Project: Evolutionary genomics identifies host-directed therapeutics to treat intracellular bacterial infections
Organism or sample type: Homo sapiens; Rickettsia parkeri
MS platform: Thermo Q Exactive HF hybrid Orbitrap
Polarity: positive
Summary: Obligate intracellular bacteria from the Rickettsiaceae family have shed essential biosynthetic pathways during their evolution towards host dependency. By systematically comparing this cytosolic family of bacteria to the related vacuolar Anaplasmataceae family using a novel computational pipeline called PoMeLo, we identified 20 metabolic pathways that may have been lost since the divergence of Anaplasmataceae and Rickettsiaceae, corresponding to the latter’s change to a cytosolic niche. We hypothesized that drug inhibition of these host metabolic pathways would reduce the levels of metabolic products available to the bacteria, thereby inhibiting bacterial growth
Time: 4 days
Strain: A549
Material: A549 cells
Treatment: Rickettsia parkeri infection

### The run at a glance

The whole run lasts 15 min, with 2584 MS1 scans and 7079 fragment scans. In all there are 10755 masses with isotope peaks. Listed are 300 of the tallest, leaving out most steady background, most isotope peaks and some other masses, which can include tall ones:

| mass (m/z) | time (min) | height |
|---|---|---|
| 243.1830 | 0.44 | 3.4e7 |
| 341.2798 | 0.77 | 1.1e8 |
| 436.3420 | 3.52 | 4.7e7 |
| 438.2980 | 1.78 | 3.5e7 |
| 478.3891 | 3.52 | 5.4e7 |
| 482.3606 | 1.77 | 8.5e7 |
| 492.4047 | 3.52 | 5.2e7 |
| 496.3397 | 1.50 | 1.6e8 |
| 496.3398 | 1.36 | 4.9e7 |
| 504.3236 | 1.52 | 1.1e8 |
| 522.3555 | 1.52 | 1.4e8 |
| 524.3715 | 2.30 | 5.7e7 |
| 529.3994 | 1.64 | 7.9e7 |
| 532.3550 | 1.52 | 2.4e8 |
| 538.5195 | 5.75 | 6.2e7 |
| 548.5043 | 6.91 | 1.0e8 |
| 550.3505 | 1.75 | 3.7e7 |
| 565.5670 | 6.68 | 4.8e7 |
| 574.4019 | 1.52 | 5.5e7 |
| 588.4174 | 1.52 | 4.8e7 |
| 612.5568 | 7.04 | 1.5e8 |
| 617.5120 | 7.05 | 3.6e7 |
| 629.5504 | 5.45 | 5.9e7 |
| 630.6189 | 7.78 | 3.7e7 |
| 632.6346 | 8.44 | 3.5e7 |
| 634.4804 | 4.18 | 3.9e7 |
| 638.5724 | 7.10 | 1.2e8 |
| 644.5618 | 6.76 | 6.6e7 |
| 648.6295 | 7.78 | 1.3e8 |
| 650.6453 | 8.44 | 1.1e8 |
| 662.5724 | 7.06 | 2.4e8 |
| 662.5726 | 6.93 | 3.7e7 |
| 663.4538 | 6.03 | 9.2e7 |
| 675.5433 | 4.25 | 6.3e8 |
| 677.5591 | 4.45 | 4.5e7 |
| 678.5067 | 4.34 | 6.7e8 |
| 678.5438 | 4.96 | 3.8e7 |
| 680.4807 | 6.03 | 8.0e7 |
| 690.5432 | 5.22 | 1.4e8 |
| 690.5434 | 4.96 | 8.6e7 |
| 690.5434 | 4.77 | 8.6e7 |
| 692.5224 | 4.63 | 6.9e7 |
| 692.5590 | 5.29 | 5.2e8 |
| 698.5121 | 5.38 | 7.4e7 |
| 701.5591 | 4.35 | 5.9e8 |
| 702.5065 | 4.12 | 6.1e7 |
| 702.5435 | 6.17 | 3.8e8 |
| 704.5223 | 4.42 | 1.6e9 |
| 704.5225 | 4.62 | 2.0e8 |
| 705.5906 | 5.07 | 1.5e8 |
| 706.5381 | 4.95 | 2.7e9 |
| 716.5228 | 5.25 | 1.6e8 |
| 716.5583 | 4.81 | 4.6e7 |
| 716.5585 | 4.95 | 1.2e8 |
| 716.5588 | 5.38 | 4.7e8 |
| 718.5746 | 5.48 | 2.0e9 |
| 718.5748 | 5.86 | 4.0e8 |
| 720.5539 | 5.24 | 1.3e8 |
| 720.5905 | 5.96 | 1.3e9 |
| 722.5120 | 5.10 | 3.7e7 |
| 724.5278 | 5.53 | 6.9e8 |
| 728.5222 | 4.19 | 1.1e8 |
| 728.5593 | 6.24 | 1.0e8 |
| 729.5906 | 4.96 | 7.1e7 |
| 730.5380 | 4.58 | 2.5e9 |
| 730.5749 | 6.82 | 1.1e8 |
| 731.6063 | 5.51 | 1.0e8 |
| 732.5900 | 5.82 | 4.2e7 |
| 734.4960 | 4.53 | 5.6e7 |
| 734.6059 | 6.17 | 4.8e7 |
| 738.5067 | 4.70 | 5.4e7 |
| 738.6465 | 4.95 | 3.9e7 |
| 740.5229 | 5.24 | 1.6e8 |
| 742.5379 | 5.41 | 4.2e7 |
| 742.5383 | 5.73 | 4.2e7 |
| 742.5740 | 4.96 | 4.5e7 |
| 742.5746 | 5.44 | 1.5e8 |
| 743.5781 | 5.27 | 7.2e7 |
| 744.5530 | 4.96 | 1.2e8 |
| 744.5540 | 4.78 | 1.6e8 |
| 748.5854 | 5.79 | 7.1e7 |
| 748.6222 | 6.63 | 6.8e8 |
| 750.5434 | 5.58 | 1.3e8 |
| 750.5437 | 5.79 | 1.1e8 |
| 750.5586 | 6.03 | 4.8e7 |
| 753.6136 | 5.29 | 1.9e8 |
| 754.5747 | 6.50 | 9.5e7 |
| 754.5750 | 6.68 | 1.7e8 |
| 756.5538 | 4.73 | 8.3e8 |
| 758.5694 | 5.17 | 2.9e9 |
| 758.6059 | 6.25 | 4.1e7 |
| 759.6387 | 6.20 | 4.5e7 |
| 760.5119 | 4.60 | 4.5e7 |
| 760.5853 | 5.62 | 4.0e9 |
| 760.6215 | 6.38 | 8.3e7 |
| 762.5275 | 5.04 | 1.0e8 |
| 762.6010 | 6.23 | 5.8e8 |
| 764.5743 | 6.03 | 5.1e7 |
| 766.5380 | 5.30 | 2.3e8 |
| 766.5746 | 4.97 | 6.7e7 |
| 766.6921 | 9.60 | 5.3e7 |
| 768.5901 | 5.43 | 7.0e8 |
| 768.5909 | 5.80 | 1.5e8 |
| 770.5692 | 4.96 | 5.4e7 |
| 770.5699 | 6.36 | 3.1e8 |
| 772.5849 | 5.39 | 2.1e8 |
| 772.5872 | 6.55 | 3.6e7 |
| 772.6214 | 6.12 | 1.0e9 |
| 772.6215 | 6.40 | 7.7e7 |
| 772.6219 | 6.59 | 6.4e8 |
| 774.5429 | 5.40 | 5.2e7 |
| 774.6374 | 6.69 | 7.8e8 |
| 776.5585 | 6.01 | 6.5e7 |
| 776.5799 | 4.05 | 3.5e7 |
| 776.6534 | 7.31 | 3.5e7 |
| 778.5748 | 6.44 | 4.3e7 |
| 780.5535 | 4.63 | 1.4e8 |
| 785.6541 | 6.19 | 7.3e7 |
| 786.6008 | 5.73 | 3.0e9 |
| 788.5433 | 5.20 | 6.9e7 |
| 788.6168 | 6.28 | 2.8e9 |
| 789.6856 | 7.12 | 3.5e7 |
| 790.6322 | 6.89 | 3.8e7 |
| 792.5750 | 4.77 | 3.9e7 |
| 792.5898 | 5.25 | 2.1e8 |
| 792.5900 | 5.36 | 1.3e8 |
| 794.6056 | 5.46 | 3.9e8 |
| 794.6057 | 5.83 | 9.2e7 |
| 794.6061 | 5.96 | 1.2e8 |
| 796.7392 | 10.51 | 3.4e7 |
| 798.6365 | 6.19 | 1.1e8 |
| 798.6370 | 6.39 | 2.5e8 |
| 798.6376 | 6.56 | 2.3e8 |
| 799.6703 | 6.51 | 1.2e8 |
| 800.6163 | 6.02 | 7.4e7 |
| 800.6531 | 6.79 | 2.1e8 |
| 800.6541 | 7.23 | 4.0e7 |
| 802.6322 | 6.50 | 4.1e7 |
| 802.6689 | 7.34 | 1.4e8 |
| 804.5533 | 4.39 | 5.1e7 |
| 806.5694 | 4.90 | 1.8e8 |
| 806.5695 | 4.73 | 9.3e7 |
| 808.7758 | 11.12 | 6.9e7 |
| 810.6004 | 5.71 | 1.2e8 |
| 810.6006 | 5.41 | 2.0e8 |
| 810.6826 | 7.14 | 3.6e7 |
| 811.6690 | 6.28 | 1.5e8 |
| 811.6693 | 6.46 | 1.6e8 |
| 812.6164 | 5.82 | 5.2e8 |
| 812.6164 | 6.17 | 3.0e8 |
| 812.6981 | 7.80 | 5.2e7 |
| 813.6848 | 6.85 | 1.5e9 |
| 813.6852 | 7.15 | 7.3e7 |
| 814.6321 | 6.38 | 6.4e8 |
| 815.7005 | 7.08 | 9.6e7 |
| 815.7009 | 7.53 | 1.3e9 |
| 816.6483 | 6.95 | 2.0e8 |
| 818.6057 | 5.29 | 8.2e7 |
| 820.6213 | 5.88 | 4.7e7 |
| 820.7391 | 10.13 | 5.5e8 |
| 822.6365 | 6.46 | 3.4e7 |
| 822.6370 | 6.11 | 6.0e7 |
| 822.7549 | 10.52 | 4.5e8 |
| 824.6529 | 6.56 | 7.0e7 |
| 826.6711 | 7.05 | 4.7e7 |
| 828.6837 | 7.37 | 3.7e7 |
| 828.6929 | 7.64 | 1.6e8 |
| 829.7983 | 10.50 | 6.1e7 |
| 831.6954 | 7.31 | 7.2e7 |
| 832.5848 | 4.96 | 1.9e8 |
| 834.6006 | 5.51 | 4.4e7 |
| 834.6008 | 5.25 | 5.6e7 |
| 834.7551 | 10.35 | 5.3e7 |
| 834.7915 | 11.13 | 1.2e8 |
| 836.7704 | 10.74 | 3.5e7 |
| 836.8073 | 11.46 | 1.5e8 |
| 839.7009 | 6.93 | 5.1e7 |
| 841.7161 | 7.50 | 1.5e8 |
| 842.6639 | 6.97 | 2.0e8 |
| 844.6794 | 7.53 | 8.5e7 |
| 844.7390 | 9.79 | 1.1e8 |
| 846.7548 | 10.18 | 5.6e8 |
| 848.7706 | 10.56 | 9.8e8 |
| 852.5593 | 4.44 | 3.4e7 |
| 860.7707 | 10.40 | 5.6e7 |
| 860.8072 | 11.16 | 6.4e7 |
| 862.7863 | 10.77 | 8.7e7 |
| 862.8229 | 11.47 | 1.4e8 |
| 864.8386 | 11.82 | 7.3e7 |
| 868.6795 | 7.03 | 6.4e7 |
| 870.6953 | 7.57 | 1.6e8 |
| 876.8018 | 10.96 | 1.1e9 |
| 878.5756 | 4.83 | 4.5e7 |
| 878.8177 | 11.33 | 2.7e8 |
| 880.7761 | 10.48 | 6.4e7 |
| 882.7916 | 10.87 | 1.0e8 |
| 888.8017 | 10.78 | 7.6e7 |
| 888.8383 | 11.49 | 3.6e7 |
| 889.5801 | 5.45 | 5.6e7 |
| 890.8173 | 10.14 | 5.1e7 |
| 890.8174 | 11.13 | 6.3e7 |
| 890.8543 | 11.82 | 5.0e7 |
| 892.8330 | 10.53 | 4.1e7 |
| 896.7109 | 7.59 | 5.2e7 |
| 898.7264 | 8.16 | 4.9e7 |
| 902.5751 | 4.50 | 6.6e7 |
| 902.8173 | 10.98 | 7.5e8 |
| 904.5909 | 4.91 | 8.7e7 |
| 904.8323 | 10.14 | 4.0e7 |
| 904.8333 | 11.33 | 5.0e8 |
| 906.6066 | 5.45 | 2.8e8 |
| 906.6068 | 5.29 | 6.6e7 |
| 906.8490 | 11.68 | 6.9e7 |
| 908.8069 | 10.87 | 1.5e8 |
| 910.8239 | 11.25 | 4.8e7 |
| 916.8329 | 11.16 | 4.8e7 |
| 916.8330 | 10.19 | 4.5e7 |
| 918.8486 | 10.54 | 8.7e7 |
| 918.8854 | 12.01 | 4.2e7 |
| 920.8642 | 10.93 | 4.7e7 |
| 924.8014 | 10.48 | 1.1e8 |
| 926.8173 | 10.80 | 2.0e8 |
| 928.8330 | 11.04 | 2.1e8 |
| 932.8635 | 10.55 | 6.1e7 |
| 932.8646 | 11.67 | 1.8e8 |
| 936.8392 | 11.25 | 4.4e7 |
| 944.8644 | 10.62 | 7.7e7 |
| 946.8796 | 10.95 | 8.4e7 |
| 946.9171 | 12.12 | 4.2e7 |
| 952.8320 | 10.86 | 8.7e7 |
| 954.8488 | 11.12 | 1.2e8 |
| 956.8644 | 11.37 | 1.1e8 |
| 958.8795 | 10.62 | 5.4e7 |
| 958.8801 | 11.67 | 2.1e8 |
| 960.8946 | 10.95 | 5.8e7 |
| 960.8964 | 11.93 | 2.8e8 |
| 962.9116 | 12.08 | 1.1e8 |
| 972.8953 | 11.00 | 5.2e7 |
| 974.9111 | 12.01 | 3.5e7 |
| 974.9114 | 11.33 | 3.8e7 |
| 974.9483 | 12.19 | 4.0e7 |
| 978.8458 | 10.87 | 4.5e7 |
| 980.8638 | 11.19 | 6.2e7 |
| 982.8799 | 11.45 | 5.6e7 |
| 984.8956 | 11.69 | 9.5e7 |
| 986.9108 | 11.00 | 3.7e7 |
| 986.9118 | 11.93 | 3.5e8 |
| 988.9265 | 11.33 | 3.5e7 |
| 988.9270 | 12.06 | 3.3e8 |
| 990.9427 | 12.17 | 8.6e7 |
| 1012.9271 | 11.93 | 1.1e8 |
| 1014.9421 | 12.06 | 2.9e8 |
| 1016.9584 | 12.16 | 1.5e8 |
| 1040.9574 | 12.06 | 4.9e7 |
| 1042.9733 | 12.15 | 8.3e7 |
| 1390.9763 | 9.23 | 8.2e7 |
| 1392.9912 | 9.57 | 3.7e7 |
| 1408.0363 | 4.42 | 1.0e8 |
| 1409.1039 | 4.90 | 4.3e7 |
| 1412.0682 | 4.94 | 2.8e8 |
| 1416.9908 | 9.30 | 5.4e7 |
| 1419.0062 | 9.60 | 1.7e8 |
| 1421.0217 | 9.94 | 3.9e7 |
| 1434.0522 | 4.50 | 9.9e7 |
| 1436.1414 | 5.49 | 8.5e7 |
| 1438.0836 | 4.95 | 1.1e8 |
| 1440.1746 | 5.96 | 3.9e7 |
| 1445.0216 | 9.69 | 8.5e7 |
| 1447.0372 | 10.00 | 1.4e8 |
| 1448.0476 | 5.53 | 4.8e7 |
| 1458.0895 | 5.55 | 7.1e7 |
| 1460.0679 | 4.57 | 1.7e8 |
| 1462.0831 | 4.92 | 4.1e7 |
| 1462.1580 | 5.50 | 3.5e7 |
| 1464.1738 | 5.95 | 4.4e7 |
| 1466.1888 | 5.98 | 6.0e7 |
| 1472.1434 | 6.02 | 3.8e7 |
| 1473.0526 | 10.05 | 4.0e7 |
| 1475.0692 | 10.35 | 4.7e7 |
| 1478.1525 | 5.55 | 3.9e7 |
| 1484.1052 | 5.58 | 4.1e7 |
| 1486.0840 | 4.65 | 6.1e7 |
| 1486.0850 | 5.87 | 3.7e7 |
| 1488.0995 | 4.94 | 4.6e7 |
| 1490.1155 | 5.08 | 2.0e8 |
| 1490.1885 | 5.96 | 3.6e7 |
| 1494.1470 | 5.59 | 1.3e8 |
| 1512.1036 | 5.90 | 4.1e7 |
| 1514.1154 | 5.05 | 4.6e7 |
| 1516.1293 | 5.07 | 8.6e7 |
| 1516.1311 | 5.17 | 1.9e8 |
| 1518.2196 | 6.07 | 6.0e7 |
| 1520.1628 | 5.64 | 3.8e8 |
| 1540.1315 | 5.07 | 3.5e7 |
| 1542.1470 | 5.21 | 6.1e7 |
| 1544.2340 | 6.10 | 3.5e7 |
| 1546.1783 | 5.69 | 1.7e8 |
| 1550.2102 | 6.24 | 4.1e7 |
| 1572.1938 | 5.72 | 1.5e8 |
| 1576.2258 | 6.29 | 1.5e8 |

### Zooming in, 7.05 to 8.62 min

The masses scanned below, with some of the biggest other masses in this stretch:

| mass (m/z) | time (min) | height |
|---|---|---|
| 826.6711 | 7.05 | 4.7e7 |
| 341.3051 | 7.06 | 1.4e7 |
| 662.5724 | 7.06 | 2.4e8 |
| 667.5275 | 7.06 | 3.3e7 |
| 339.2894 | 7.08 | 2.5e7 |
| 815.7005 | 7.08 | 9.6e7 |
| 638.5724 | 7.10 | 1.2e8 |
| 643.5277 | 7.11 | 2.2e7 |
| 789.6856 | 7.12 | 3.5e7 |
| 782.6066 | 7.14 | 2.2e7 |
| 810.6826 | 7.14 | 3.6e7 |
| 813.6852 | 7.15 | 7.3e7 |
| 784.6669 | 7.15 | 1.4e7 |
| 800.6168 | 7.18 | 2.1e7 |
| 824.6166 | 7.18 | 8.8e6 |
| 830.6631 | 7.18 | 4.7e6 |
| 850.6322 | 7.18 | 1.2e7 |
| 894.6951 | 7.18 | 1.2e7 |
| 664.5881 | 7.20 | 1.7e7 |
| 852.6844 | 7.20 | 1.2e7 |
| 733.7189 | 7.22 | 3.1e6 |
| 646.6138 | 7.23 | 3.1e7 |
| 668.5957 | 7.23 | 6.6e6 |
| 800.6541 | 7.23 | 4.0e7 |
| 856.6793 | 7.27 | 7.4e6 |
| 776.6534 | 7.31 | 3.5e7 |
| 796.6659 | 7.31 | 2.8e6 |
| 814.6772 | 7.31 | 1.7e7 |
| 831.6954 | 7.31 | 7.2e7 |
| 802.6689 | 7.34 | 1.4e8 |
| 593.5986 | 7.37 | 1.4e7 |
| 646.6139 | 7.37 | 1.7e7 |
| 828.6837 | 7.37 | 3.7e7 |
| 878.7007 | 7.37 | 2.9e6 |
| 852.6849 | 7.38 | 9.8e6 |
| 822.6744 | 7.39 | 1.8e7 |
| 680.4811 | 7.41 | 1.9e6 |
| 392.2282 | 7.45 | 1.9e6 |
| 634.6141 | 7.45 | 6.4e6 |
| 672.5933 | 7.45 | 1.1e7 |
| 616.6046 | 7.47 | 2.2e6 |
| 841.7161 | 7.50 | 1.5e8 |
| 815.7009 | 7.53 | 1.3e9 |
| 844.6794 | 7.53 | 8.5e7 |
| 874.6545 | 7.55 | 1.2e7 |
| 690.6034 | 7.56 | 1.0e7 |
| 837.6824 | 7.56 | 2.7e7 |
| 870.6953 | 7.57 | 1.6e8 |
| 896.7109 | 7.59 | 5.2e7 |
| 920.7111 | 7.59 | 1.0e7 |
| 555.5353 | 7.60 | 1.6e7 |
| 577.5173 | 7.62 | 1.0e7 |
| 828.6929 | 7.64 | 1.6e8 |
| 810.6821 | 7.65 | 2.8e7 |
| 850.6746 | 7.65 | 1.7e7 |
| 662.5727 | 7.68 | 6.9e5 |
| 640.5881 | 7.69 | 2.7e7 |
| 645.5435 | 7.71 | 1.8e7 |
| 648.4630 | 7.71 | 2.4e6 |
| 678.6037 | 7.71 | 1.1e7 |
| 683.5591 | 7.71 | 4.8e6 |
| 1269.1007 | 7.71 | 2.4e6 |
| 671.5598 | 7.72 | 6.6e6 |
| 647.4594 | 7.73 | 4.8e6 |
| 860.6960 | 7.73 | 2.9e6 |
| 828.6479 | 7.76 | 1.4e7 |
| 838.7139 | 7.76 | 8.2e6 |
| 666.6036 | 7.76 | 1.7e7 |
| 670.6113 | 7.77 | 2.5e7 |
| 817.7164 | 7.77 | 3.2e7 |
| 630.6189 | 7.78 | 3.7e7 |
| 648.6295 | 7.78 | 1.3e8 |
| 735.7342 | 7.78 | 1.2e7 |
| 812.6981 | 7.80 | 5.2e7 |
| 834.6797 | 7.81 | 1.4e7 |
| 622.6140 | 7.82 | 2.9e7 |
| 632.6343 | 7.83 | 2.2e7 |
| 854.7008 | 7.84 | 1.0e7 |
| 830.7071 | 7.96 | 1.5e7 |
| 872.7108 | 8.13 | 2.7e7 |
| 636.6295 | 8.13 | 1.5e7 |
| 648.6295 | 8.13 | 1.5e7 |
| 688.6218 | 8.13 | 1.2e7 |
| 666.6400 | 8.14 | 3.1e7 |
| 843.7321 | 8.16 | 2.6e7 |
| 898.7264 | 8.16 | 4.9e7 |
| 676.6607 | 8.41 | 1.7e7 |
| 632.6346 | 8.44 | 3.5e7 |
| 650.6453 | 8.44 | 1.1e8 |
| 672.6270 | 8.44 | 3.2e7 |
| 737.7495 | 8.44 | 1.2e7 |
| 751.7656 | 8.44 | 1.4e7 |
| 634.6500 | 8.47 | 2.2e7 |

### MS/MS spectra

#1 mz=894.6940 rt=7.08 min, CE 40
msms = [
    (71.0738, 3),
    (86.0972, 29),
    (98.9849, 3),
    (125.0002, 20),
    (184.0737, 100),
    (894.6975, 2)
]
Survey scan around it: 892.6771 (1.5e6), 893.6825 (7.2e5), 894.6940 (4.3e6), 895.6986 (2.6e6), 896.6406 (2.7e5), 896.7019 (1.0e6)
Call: Level 3: PC 44:4 | C52H96NO8P | [M+H]+.
Assigned peaks: m/z 894.6975 C52H97NO8P+ (precursor); m/z 184.0737 C5H15NO4P+; m/z 125.0002 C2H6O4P+; m/z 86.0972 C5H12N+

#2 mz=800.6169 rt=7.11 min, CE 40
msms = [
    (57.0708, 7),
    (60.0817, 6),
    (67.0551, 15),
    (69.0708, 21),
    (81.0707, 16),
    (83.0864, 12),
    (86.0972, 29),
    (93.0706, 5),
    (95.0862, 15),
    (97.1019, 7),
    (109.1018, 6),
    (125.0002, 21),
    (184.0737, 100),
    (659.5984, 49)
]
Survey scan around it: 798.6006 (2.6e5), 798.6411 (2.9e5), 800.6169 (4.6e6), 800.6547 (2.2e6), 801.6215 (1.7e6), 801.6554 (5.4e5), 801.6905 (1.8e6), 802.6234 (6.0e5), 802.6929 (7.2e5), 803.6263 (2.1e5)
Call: Ion formula C45H87NO8P+; adduct and structure open. Class: Glycerophospholipids.
Assigned peaks: m/z 184.0737 C5H15NO4P+; m/z 125.0002 C2H6O4P+; m/z 109.1018 C8H13+; m/z 97.1019 C7H13+; m/z 95.0862 C7H11+; m/z 93.0706 C7H9+; m/z 86.0972 C5H12N+; m/z 83.0864 C6H11+; m/z 81.0707 C6H9+; m/z 69.0708 C5H9+; m/z 67.0551 C5H7+; m/z 60.0817 C3H10N+; m/z 57.0708 C4H9+

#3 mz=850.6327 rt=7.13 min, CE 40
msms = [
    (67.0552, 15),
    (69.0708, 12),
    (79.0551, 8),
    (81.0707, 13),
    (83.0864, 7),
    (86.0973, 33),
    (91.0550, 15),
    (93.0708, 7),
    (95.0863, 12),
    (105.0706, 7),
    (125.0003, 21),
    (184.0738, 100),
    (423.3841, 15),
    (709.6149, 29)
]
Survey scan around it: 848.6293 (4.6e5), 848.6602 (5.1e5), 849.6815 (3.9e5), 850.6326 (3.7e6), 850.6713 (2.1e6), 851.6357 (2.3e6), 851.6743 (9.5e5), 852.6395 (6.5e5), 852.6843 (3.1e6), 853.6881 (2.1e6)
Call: Ion formula C49H89NO8P+; adduct and structure open. Class: Glycerophospholipids.
Assigned peaks: m/z 184.0738 C5H15NO4P+; m/z 125.0003 C2H6O4P+; m/z 105.0706 C8H9+; m/z 95.0863 C7H11+; m/z 93.0708 C7H9+; m/z 91.0550 C7H7+; m/z 86.0973 C5H12N+; m/z 83.0864 C6H11+; m/z 81.0707 C6H9+; m/z 79.0551 C6H7+; m/z 69.0708 C5H9+; m/z 67.0552 C5H7+

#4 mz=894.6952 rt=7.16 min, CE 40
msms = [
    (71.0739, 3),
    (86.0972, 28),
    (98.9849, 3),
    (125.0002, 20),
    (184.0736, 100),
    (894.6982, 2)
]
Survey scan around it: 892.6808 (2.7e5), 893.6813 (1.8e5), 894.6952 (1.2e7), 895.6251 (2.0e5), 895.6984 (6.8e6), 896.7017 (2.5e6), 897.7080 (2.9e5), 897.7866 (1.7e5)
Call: Fragments are those of a phosphatidylcholine. Mass fits PC 44:4, C52H96NO8P, as [M+H]+. Sum composition; the individual chains are not resolved.
Assigned peaks: m/z 894.6982 C52H97NO8P+ (precursor); m/z 184.0736 C5H15NO4P+; m/z 125.0002 C2H6O4P+; m/z 86.0972 C5H12N+

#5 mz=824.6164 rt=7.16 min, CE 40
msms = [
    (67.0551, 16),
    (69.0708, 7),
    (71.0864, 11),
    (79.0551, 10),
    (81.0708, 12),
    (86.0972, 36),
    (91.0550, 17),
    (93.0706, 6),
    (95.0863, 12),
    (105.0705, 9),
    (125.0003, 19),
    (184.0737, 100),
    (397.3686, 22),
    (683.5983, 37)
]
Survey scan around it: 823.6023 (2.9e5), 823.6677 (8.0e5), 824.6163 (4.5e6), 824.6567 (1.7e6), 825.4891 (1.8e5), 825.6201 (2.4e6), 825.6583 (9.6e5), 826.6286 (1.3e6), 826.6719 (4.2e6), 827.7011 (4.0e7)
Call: Ion formula C47H87NO8P+; adduct and structure open. Class: Glycerophospholipids.
Assigned peaks: m/z 184.0737 C5H15NO4P+; m/z 125.0003 C2H6O4P+; m/z 105.0705 C8H9+; m/z 95.0863 C7H11+; m/z 93.0706 C7H9+; m/z 91.0550 C7H7+; m/z 86.0972 C5H12N+; m/z 81.0708 C6H9+; m/z 79.0551 C6H7+; m/z 71.0864 C5H11+; m/z 69.0708 C5H9+; m/z 67.0551 C5H7+

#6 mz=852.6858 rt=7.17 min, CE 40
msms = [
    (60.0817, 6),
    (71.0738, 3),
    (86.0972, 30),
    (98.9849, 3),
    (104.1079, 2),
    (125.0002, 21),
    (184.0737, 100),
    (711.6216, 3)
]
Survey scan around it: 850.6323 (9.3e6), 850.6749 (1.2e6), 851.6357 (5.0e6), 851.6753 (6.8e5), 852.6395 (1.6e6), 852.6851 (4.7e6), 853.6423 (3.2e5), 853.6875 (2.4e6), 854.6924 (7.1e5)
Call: [M+H]+ of PC O-42:4, C50H94NO7P (rule-based lipid annotation).
Assigned peaks: m/z 184.0737 C5H15NO4P+; m/z 125.0002 C2H6O4P+; m/z 86.0972 C5H12N+; m/z 60.0817 C3H10N+

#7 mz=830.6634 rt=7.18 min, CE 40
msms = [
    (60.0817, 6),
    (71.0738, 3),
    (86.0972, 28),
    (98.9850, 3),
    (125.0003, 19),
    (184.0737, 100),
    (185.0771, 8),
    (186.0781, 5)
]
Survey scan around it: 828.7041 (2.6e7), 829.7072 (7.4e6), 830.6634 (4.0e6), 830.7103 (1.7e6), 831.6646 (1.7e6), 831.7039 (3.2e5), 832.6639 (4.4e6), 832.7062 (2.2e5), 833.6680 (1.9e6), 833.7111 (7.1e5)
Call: Lipid: PC 39:1 (C47H92NO8P, [M+H]+).
Assigned peaks: m/z 184.0737 C5H15NO4P+; m/z 125.0003 C2H6O4P+; m/z 86.0972 C5H12N+; m/z 60.0817 C3H10N+

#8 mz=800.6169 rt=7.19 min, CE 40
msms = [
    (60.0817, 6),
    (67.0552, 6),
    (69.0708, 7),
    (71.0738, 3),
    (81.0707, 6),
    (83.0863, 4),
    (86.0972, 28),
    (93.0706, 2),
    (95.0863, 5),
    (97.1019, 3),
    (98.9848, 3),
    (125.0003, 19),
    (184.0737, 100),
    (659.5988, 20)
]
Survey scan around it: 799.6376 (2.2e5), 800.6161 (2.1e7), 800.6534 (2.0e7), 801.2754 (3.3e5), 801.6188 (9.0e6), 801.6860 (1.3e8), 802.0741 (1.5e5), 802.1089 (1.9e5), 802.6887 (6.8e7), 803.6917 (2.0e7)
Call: Ion formula C45H87NO8P+; adduct and structure open. Class: Glycerophospholipids.
Assigned peaks: m/z 184.0737 C5H15NO4P+; m/z 125.0003 C2H6O4P+; m/z 95.0863 C7H11+; m/z 86.0972 C5H12N+; m/z 83.0863 C6H11+; m/z 81.0707 C6H9+; m/z 69.0708 C5H9+; m/z 67.0552 C5H7+; m/z 60.0817 C3H10N+

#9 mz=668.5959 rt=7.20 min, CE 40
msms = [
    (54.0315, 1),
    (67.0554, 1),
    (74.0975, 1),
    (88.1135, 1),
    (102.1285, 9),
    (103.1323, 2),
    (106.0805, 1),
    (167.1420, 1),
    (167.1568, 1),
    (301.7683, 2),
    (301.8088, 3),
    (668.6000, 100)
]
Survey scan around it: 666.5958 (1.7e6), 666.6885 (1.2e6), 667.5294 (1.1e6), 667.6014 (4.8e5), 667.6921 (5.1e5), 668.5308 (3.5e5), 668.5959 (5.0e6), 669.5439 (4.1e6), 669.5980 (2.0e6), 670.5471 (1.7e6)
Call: Lipid Cer 42:3;O2 (C42H79NO3, [M+Na]+); chains and positions are not fixed. Another ion of the same compound would help confirm this.
Assigned peaks: m/z 668.6000 C42H79NNaO3+ (precursor); m/z 167.1420 C9H20NaO+; m/z 102.1285 C6H16N+; m/z 88.1135 C5H14N+; m/z 74.0975 C4H12N+; m/z 67.0554 C5H7+; m/z 54.0315 CH5NNa+

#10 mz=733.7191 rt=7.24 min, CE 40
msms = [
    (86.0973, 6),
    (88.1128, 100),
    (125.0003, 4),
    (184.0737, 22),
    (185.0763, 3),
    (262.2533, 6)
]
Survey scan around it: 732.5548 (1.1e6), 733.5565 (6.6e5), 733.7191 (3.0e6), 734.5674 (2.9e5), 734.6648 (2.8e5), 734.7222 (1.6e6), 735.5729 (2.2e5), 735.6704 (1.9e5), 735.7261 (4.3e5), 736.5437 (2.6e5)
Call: Small ions: 88.1128 C5H14N+, 86.0973 C5H12N+. Ranked ion formulas (unconfirmed): C47H93N2O3+, score 0.45.

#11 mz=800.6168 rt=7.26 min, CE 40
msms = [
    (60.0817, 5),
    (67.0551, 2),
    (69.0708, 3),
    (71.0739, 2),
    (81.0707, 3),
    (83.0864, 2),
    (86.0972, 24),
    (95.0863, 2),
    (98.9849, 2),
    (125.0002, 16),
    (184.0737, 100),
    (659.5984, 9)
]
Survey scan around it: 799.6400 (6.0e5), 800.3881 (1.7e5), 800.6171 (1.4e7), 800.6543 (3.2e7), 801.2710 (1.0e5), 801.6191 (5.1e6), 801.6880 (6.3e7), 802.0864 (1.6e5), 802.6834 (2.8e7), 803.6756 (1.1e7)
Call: Ion formula C45H87NO8P+; adduct and structure open. Class: Glycerophospholipids.
Assigned peaks: m/z 184.0737 C5H15NO4P+; m/z 125.0002 C2H6O4P+; m/z 86.0972 C5H12N+; m/z 60.0817 C3H10N+

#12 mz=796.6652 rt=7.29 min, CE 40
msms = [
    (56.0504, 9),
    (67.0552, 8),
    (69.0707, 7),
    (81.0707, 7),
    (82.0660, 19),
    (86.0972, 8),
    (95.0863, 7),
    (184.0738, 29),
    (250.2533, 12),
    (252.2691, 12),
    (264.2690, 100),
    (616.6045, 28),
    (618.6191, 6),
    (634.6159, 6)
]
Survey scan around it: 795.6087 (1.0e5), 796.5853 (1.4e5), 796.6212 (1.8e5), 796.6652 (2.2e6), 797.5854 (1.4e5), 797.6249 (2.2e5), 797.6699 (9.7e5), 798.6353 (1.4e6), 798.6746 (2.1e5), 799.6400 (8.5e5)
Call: hexosylceramide; HexCer 18:1;O2/23:1; C47H89NO8; [M+H]+. Double-bond positions are not determined.
Assigned peaks: m/z 634.6159 C41H80NO3+; m/z 95.0863 C7H11+; m/z 82.0660 C5H8N+; m/z 81.0707 C6H9+; m/z 69.0707 C5H9+; m/z 67.0552 C5H7+; m/z 56.0504 C3H6N+

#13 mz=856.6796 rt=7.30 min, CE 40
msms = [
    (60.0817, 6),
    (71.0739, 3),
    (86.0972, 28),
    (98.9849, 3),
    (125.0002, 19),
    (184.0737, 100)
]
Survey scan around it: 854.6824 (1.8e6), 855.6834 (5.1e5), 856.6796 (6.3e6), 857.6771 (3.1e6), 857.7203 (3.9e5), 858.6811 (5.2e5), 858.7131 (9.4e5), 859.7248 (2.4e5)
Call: Ion formula C49H95NO8P+; adduct and structure open. Class: Glycerophospholipids.
Assigned peaks: m/z 184.0737 C5H15NO4P+; m/z 125.0002 C2H6O4P+; m/z 86.0972 C5H12N+; m/z 60.0817 C3H10N+

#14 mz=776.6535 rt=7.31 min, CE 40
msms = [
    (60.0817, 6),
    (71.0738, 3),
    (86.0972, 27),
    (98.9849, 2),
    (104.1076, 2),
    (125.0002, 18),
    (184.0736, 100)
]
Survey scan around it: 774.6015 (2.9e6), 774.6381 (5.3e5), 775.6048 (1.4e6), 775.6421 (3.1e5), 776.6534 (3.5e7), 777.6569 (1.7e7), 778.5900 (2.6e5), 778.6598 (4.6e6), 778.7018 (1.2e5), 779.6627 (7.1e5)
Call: Lipid: PC O-36:0 (C44H90NO7P, [M+H]+). Sum composition; the individual chains are not resolved.
Assigned peaks: m/z 184.0736 C5H15NO4P+; m/z 125.0002 C2H6O4P+; m/z 86.0972 C5H12N+; m/z 60.0817 C3H10N+

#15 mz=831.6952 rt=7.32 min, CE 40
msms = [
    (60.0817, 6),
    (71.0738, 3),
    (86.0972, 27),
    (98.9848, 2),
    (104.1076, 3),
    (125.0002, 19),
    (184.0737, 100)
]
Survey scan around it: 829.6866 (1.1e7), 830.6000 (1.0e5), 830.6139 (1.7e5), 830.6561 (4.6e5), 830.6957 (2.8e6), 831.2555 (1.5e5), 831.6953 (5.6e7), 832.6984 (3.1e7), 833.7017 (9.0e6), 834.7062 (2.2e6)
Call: Ion formula C47H96N2O7P+; adduct and structure open. Another ion of the same compound would help confirm this.
Assigned peaks: m/z 184.0737 C5H15NO4P+; m/z 125.0002 C2H6O4P+; m/z 86.0972 C5H12N+; m/z 60.0817 C3H10N+

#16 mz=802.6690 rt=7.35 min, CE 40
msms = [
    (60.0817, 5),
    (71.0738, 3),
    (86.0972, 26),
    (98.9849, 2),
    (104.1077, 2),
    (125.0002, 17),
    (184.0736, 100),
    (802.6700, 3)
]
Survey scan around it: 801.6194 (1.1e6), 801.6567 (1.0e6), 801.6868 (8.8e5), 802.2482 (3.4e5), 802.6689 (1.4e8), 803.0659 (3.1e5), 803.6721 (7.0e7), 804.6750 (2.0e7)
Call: ether phosphatidylcholine; PC O-38:1; C46H92NO7P; [M+H]+.
Assigned peaks: m/z 802.6700 C46H93NO7P+ (precursor); m/z 184.0736 C5H15NO4P+; m/z 125.0002 C2H6O4P+; m/z 86.0972 C5H12N+; m/z 60.0817 C3H10N+

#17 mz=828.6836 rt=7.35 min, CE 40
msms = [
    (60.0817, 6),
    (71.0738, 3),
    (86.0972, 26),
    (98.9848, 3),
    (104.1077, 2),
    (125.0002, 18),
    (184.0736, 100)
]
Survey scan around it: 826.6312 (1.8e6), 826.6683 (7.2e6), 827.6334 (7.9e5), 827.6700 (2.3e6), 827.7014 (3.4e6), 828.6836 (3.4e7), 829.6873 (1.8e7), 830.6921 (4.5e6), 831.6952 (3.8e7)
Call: [M+H]+ of PC O-40:2, C48H94NO7P (rule-based lipid annotation).
Assigned peaks: m/z 184.0736 C5H15NO4P+; m/z 125.0002 C2H6O4P+; m/z 86.0972 C5H12N+; m/z 60.0817 C3H10N+

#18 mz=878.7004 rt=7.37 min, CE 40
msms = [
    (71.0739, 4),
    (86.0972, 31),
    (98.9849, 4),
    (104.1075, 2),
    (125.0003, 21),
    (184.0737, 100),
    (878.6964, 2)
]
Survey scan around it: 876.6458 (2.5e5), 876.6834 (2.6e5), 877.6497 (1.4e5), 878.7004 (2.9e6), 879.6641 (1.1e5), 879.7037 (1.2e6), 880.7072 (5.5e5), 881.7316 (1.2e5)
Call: ether phosphatidylcholine; PC O-44:5; C52H96NO7P; [M+H]+.
Assigned peaks: m/z 878.6964 C52H97NO7P+ (precursor); m/z 184.0737 C5H15NO4P+; m/z 125.0003 C2H6O4P+; m/z 86.0972 C5H12N+

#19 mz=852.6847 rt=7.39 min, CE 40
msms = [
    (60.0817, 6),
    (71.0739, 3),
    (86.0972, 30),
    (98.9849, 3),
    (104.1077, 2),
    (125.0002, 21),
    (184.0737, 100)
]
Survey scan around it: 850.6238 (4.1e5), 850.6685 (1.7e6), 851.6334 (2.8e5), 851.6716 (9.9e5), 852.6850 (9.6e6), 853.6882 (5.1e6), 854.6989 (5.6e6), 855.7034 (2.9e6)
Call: [M+H]+ of PC O-42:4, C50H94NO7P (rule-based lipid annotation).
Assigned peaks: m/z 184.0737 C5H15NO4P+; m/z 125.0002 C2H6O4P+; m/z 86.0972 C5H12N+; m/z 60.0817 C3H10N+

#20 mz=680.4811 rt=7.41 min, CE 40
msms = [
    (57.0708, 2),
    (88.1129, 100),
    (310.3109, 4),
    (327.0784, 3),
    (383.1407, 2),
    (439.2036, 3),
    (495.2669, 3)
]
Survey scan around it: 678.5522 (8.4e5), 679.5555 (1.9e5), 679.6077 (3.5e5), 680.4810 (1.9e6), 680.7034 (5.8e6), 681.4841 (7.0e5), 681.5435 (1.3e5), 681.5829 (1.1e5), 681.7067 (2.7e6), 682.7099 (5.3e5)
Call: Ion formula C42H67NO4P+; adduct and structure open. Another ion of the same compound would help confirm this.

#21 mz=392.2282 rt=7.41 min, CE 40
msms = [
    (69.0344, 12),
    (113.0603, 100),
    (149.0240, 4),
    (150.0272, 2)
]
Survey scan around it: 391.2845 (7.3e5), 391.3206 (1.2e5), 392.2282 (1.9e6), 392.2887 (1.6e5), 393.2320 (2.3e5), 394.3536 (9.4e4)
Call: Ion C18H34NO8+, likely [M+NH4]+ of C18H30O8; structure open.
Possible structures for C18H30O8 [M+NH4]+ (probability): 0.53 C=C(C)C(=O)OCCOCCOCCOCCOCCOC(=O)C(=C)C; 0.47 something else
Assigned peaks: m/z 149.0240 C8H5O3+; m/z 113.0603 C6H9O2+; m/z 69.0344 C4H5O+

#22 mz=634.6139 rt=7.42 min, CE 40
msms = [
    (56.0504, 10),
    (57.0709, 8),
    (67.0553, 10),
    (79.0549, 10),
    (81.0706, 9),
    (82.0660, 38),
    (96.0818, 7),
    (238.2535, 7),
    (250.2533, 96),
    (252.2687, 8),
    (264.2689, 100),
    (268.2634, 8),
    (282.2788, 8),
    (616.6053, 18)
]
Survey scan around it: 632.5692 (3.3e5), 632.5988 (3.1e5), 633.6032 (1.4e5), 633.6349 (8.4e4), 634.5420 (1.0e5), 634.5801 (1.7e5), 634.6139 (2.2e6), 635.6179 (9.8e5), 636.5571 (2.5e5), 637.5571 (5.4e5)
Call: Ion formula C41H80NO3+; adduct and structure open.

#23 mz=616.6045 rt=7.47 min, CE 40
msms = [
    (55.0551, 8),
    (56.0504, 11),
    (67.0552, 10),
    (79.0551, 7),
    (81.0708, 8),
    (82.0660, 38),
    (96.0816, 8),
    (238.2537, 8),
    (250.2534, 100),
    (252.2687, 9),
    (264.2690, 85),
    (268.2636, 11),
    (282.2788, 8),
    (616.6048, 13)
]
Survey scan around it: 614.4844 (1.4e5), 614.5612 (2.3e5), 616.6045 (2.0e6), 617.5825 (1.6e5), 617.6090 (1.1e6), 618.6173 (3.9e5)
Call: Comes out with scan 22, whose fragments include this mass, so it may be a piece formed before the scan. Without that clue: Ion formula C41H78NO2+; adduct and structure open.

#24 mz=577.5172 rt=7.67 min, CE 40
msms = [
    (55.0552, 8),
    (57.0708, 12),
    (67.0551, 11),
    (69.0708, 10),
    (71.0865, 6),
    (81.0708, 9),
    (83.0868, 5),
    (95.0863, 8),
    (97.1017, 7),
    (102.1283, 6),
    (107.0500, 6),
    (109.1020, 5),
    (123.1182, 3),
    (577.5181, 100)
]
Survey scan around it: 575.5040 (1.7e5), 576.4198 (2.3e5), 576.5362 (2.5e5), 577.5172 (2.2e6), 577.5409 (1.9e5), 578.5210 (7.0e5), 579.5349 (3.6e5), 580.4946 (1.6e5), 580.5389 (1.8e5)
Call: Small ions: 109.1020 C8H13+, 107.0500 C7H7O+, 102.1283 C6H16N+, 97.1017 C7H13+, 95.0863 C7H11+, 81.0708 C6H9+, 71.0865 C5H11+, 69.0708 C5H9+, 67.0551 C5H7+.

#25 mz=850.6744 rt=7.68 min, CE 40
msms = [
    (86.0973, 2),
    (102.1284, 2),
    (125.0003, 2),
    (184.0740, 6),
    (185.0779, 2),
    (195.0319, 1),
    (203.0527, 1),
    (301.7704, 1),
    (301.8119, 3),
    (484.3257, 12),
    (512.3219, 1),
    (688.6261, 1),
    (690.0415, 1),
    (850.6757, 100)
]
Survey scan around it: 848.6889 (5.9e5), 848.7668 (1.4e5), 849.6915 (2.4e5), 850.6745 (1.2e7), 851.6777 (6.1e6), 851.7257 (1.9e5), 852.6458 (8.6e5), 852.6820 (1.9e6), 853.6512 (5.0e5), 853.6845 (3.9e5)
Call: Small ions: 102.1284 C6H16N+, 86.0973 C5H12N+.

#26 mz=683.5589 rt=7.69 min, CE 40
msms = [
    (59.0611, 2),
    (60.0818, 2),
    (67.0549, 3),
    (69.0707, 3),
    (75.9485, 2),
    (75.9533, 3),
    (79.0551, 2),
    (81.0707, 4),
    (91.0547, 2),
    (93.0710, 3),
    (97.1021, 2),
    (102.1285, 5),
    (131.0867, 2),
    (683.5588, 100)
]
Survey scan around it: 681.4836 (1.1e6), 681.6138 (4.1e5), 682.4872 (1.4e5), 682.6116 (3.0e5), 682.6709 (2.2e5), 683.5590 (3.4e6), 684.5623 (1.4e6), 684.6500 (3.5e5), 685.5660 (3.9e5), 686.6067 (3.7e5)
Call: Tentative composition C42H76NaO5+. Another ion of the same compound would help confirm this.
Assigned peaks: m/z 683.5588 C42H76NaO5+ (precursor); m/z 131.0867 C10H11+; m/z 97.1021 C7H13+; m/z 93.0710 C7H9+; m/z 91.0547 C7H7+; m/z 81.0707 C6H9+; m/z 79.0551 C6H7+; m/z 69.0707 C5H9+; m/z 67.0549 C5H7+

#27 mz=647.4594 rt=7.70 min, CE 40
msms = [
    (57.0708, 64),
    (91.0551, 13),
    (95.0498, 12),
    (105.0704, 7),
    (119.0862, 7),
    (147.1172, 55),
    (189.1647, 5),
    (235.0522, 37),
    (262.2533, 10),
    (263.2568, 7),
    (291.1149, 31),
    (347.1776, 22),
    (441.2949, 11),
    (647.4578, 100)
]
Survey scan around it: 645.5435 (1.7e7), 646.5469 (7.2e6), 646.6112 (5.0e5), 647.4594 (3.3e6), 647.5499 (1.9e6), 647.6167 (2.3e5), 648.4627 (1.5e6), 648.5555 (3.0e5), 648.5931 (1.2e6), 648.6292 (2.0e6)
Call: Small ions: 119.0862 C9H11+, 105.0704 C8H9+, 95.0498 C6H7O+, 91.0551 C7H7+. Often a marker: 91.0551 (benzyl or tropylium); isomers are possible.

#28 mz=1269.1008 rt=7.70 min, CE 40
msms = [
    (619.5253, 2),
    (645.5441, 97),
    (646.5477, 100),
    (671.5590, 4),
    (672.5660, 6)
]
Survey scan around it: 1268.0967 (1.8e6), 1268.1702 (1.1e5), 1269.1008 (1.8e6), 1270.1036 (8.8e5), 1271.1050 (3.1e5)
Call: Tentative composition C78H148NaO10+. The selected precursor is its M+1 isotope peak.

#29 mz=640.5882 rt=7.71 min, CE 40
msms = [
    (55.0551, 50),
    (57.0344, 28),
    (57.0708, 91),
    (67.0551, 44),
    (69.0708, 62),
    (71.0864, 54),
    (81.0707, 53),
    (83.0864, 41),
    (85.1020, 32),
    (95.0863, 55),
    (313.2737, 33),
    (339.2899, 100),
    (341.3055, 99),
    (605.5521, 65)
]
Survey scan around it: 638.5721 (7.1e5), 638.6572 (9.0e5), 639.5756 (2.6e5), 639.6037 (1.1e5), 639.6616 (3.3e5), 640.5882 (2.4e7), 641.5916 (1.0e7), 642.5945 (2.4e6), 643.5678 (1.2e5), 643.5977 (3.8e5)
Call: diacylglycerol; DG 18:0_18:1; C39H74O5; [M+NH4]+.
Assigned peaks: m/z 95.0863 C7H11+; m/z 85.1020 C6H13+; m/z 83.0864 C6H11+; m/z 81.0707 C6H9+; m/z 71.0864 C5H11+; m/z 69.0708 C5H9+; m/z 67.0551 C5H7+; m/z 57.0708 C4H9+; m/z 57.0344 C3H5O+; m/z 55.0551 C4H7+

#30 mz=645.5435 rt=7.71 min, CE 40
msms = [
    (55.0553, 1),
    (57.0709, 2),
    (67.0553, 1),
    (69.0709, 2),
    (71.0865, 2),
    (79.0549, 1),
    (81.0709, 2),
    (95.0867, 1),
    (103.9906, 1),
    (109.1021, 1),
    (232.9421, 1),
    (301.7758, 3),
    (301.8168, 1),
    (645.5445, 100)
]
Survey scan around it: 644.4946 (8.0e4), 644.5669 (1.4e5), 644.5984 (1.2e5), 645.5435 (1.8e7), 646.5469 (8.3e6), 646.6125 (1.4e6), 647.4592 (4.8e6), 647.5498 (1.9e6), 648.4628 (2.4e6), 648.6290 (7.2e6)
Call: Appears at about the same time as scan 29, and the two masses fit one molecule, C39H74O5, as [M+NH4]+ there and [M+Na]+ here. The ion is then C39H74NaO5+.
Assigned peaks: m/z 645.5445 C39H74NaO5+ (precursor); m/z 109.1021 C8H13+; m/z 95.0867 C7H11+; m/z 81.0709 C6H9+; m/z 79.0549 C6H7+; m/z 71.0865 C5H11+; m/z 69.0709 C5H9+; m/z 67.0553 C5H7+; m/z 57.0709 C4H9+; m/z 55.0553 C4H7+

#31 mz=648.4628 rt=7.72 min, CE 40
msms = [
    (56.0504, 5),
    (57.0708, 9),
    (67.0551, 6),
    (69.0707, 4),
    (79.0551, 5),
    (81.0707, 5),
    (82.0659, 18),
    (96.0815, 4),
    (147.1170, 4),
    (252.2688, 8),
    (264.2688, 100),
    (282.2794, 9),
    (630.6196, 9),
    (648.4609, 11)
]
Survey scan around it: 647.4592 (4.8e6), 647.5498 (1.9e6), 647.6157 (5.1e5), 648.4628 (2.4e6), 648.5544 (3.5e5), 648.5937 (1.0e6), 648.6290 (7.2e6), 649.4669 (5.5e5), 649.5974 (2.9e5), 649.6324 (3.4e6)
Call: Ion formula C42H64O3P+; adduct and structure open. The selected precursor is its M+1 isotope peak. The spectrum may be mixed.

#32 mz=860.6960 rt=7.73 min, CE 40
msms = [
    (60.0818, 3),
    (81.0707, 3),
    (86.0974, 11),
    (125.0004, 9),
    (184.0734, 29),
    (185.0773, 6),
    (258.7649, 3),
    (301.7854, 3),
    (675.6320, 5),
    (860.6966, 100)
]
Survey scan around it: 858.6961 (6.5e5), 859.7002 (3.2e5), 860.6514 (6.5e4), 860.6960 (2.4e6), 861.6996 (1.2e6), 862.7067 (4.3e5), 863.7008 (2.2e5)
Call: Small ions: 86.0974 C5H12N+, 81.0707 C6H9+.

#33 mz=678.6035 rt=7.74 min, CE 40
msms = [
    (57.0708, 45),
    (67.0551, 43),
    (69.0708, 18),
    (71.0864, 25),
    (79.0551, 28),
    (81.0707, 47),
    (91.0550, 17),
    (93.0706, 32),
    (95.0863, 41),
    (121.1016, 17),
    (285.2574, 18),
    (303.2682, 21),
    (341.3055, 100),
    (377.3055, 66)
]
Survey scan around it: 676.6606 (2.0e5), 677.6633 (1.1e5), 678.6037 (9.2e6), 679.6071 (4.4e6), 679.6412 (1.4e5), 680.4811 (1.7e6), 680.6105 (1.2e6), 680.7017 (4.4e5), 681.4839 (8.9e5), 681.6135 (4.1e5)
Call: Level 3: DG 18:0_21:3 | C42H76O5 | [M+NH4]+. Double-bond positions are not determined.
Assigned peaks: m/z 121.1016 C9H13+; m/z 95.0863 C7H11+; m/z 93.0706 C7H9+; m/z 91.0550 C7H7+; m/z 81.0707 C6H9+; m/z 79.0551 C6H7+; m/z 71.0864 C5H11+; m/z 69.0708 C5H9+; m/z 67.0551 C5H7+; m/z 57.0708 C4H9+

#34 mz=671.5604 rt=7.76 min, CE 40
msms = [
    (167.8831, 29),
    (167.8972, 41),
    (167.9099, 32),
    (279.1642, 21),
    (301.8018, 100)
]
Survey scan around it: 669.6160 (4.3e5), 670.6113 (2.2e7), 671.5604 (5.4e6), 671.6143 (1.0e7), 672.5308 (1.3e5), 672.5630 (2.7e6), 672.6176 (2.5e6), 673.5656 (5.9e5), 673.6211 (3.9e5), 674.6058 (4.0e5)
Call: Tentative composition C41H76NaO5+. Another ion of the same compound would help confirm this. The spectrum may be mixed.

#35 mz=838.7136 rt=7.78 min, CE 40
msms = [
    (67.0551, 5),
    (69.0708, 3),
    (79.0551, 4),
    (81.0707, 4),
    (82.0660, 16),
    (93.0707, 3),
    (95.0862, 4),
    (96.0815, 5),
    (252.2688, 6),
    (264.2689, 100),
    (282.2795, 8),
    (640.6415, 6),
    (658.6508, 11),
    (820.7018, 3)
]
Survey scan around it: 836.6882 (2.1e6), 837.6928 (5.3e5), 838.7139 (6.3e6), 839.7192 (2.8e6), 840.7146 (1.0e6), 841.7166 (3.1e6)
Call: [M+H]+ of HexCer 18:1;O2/26:1, C50H95NO8 (rule-based lipid annotation).
Assigned peaks: m/z 640.6415 C44H82NO+; m/z 96.0815 C6H10N+; m/z 82.0660 C5H8N+; m/z 81.0707 C6H9+; m/z 67.0551 C5H7+

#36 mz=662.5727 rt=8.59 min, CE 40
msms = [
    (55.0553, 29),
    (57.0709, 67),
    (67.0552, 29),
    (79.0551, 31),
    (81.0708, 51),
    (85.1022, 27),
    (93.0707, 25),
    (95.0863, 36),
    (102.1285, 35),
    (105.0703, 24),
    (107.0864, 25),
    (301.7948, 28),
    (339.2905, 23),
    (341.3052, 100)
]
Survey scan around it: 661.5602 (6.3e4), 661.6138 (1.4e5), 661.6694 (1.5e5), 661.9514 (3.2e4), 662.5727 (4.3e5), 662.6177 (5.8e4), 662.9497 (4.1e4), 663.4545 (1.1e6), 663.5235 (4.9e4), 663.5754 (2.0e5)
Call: Ion formula C41H76NO5+; adduct and structure open. Class: Glycerolipids.
Assigned peaks: m/z 339.2905 C21H39O3+; m/z 107.0864 C8H11+; m/z 105.0703 C8H9+; m/z 95.0863 C7H11+; m/z 93.0707 C7H9+; m/z 85.1022 C6H13+; m/z 81.0708 C6H9+; m/z 79.0551 C6H7+; m/z 67.0552 C5H7+; m/z 57.0709 C4H9+; m/z 55.0553 C4H7+

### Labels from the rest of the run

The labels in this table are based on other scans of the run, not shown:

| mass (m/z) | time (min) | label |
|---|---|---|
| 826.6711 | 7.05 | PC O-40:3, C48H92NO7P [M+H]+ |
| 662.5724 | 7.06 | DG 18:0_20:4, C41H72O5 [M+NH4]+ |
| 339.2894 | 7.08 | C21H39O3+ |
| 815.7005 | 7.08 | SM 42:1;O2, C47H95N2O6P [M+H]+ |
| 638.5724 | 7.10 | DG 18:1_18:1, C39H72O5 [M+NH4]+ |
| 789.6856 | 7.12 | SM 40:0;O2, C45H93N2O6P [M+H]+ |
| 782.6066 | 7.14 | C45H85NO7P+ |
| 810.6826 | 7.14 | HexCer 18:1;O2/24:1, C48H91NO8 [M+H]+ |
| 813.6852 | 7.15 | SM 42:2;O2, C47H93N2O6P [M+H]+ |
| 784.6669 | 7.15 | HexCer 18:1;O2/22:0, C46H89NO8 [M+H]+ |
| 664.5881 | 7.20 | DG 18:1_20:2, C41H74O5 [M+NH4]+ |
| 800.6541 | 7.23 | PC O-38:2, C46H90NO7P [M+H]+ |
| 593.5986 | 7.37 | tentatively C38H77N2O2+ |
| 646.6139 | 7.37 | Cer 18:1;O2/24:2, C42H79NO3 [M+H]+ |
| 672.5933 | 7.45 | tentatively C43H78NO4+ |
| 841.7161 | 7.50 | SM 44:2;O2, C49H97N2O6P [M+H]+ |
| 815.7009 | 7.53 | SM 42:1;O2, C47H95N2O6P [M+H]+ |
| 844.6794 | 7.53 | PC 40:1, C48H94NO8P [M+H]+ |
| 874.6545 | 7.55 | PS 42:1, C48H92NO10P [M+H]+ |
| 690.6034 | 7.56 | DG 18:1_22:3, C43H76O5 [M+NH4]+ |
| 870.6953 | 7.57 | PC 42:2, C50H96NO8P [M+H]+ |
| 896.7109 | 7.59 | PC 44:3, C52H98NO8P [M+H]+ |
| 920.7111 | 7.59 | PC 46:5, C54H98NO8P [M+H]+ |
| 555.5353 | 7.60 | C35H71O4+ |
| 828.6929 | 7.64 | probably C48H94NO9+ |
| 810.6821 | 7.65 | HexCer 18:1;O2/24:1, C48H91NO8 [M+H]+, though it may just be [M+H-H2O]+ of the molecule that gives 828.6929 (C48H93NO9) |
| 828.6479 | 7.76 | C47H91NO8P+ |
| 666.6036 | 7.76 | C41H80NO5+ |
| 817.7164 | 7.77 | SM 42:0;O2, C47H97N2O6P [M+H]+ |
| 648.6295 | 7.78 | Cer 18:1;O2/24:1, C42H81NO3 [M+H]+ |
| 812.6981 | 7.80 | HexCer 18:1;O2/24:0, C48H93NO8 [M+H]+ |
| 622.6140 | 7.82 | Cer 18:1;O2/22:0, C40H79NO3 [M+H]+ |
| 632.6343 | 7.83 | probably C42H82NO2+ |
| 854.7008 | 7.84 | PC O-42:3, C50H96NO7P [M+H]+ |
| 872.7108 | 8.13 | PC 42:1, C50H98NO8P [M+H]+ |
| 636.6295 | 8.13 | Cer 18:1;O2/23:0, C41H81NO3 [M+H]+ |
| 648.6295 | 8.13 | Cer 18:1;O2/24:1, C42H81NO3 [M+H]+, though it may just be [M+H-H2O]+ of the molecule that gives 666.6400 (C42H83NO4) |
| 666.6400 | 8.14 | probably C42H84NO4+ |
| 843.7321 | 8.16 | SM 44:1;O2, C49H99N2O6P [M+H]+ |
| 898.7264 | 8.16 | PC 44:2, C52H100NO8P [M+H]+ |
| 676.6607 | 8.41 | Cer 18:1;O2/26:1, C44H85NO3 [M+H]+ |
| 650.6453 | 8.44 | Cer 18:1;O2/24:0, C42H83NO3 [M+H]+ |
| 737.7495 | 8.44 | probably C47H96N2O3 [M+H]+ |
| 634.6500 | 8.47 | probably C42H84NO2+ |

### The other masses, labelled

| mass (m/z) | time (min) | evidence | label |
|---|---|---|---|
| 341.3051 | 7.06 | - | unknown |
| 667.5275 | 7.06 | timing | probably [M+Na]+ of the molecule that gives 662.5724 (DG 18:0_20:4) |
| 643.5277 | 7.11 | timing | probably [M+Na]+ of the molecule that gives 638.5724 (DG 18:1_18:1) |
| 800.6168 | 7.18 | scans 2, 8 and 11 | C45H87NO8P+ |
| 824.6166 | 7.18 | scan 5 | C47H87NO8P+ |
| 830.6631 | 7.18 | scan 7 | PC 39:1, C47H92NO8P [M+H]+ |
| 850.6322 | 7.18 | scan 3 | C49H89NO8P+ |
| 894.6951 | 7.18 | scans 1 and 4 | PC 44:4, C52H96NO8P [M+H]+ |
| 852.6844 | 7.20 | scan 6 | PC O-42:4, C50H94NO7P [M+H]+ |
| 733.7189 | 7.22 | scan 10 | unknown |
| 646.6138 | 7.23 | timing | probably [M+H]+ of the molecule that gives 668.5957 (likely Cer 42:3;O2) |
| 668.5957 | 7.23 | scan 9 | likely Cer 42:3;O2, C42H79NO3 [M+Na]+ |
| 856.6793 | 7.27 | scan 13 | C49H95NO8P+ |
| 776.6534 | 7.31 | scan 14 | PC O-36:0, C44H90NO7P [M+H]+ |
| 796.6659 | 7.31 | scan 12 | HexCer 18:1;O2/23:1, C47H89NO8 [M+H]+ |
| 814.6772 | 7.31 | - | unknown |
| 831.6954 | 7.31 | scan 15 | probably C47H96N2O7P+ |
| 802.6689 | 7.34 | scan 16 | PC O-38:1, C46H92NO7P [M+H]+ |
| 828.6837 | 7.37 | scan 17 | PC O-40:2, C48H94NO7P [M+H]+ |
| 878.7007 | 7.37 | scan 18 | PC O-44:5, C52H96NO7P [M+H]+ |
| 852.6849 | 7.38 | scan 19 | PC O-42:4, C50H94NO7P [M+H]+ |
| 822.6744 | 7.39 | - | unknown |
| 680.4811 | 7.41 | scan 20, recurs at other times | probably C42H67NO4P+ (perhaps background, or a peak's tail) |
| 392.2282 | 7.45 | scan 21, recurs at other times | probably C18H30O8 [M+NH4]+ (perhaps background, or a peak's tail) |
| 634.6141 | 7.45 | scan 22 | probably C41H80NO3+ |
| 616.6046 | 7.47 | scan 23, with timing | C41H78NO2+, probably an in-source fragment of the molecule that gives 634.6141 (C41H80NO3+) |
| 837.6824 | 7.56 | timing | probably [M+Na]+ of the molecule that gives 815.7009 (SM 42:1;O2) |
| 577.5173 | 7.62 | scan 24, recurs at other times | unknown (perhaps background, or a peak's tail) |
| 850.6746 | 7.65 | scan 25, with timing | probably [M+Na]+ of the molecule that gives 828.6929 (C48H93NO9) |
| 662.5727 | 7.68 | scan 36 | C41H76NO5+ |
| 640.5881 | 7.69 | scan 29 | DG 18:0_18:1, C39H74O5 [M+NH4]+ |
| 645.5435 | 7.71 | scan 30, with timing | probably [M+Na]+ of the molecule that gives 640.5881 (DG 18:0_18:1) |
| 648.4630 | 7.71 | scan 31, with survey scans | probably an isotope peak of 647.4594 |
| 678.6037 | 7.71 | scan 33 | DG 18:0_21:3, C42H76O5 [M+NH4]+ |
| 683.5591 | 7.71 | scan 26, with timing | probably [M+Na]+ of the molecule that gives 678.6037 (DG 18:0_21:3) |
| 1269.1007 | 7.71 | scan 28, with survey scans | probably an isotope peak of 1268.0968 |
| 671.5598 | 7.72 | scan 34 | tentatively C41H76NaO5+ (the spectrum may be mixed) |
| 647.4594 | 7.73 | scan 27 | unknown |
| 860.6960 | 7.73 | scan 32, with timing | probably [M+Na]+ of the molecule that gives 838.7139 (HexCer 18:1;O2/26:1) |
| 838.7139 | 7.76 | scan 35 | HexCer 18:1;O2/26:1, C50H95NO8 [M+H]+ |
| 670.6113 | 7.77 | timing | probably [M+Na]+ of the molecule that gives 648.6295 (Cer 18:1;O2/24:1) |
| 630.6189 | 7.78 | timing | probably [M+H-H2O]+ of the molecule that gives 648.6295 (Cer 18:1;O2/24:1) |
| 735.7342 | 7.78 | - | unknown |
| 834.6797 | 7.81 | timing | probably [M+Na]+ of the molecule that gives 812.6981 (HexCer 18:1;O2/24:0) |
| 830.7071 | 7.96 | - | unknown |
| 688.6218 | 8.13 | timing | probably [M+Na]+ of the molecule that gives 666.6400 (C42H83NO4) |
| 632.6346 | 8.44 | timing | probably [M+H-H2O]+ of the molecule that gives 650.6453 (Cer 18:1;O2/24:0) |
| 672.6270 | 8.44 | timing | probably [M+Na]+ of the molecule that gives 650.6453 (Cer 18:1;O2/24:0) |
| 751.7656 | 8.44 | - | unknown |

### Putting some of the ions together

- At 7.06 min, 2 masses probably come from one molecule, DG 18:0_20:4 (C41H72O5): 662.5724 [M+NH4]+ and 667.5275 [M+Na]+.
- At 7.10 min, 2 masses probably come from one molecule, DG 18:1_18:1 (C39H72O5): 638.5724 [M+NH4]+ and 643.5277 [M+Na]+.
- At 7.23 min, 2 masses probably come from one molecule, likely Cer 42:3;O2 (C42H79NO3): 668.5957 [M+Na]+ and 646.6138 [M+H]+.
- At 7.53 min, 2 masses probably come from one molecule, SM 42:1;O2 (C47H95N2O6P): 815.7009 [M+H]+ and 837.6824 [M+Na]+.
- At 7.64 min, 2 masses probably come from one molecule, C48H93NO9: 828.6929 [M+H]+ and 850.6746 [M+Na]+.
- At 7.69 min, 2 masses probably come from one molecule, DG 18:0_18:1 (C39H74O5): 640.5881 [M+NH4]+ and 645.5435 [M+Na]+.
- At 7.71 min, 2 masses probably come from one molecule, DG 18:0_21:3 (C42H76O5): 678.6037 [M+NH4]+ and 683.5591 [M+Na]+.
- At 7.76 min, 2 masses probably come from one molecule, HexCer 18:1;O2/26:1 (C50H95NO8): 838.7139 [M+H]+ and 860.6960 [M+Na]+.
- At 7.78 min, 3 masses probably come from one molecule, Cer 18:1;O2/24:1 (C42H81NO3): 648.6295 [M+H]+, 670.6113 [M+Na]+ and 630.6189 [M+H-H2O]+.
- At 7.80 min, 2 masses probably come from one molecule, HexCer 18:1;O2/24:0 (C48H93NO8): 812.6981 [M+H]+ and 834.6797 [M+Na]+.
- At 8.14 min, 2 masses probably come from one molecule, C42H83NO4: 666.6400 [M+H]+ and 688.6218 [M+Na]+.
- At 8.44 min, 3 masses probably come from one molecule, Cer 18:1;O2/24:0 (C42H83NO3): 650.6453 [M+H]+, 672.6270 [M+Na]+ and 632.6346 [M+H-H2O]+.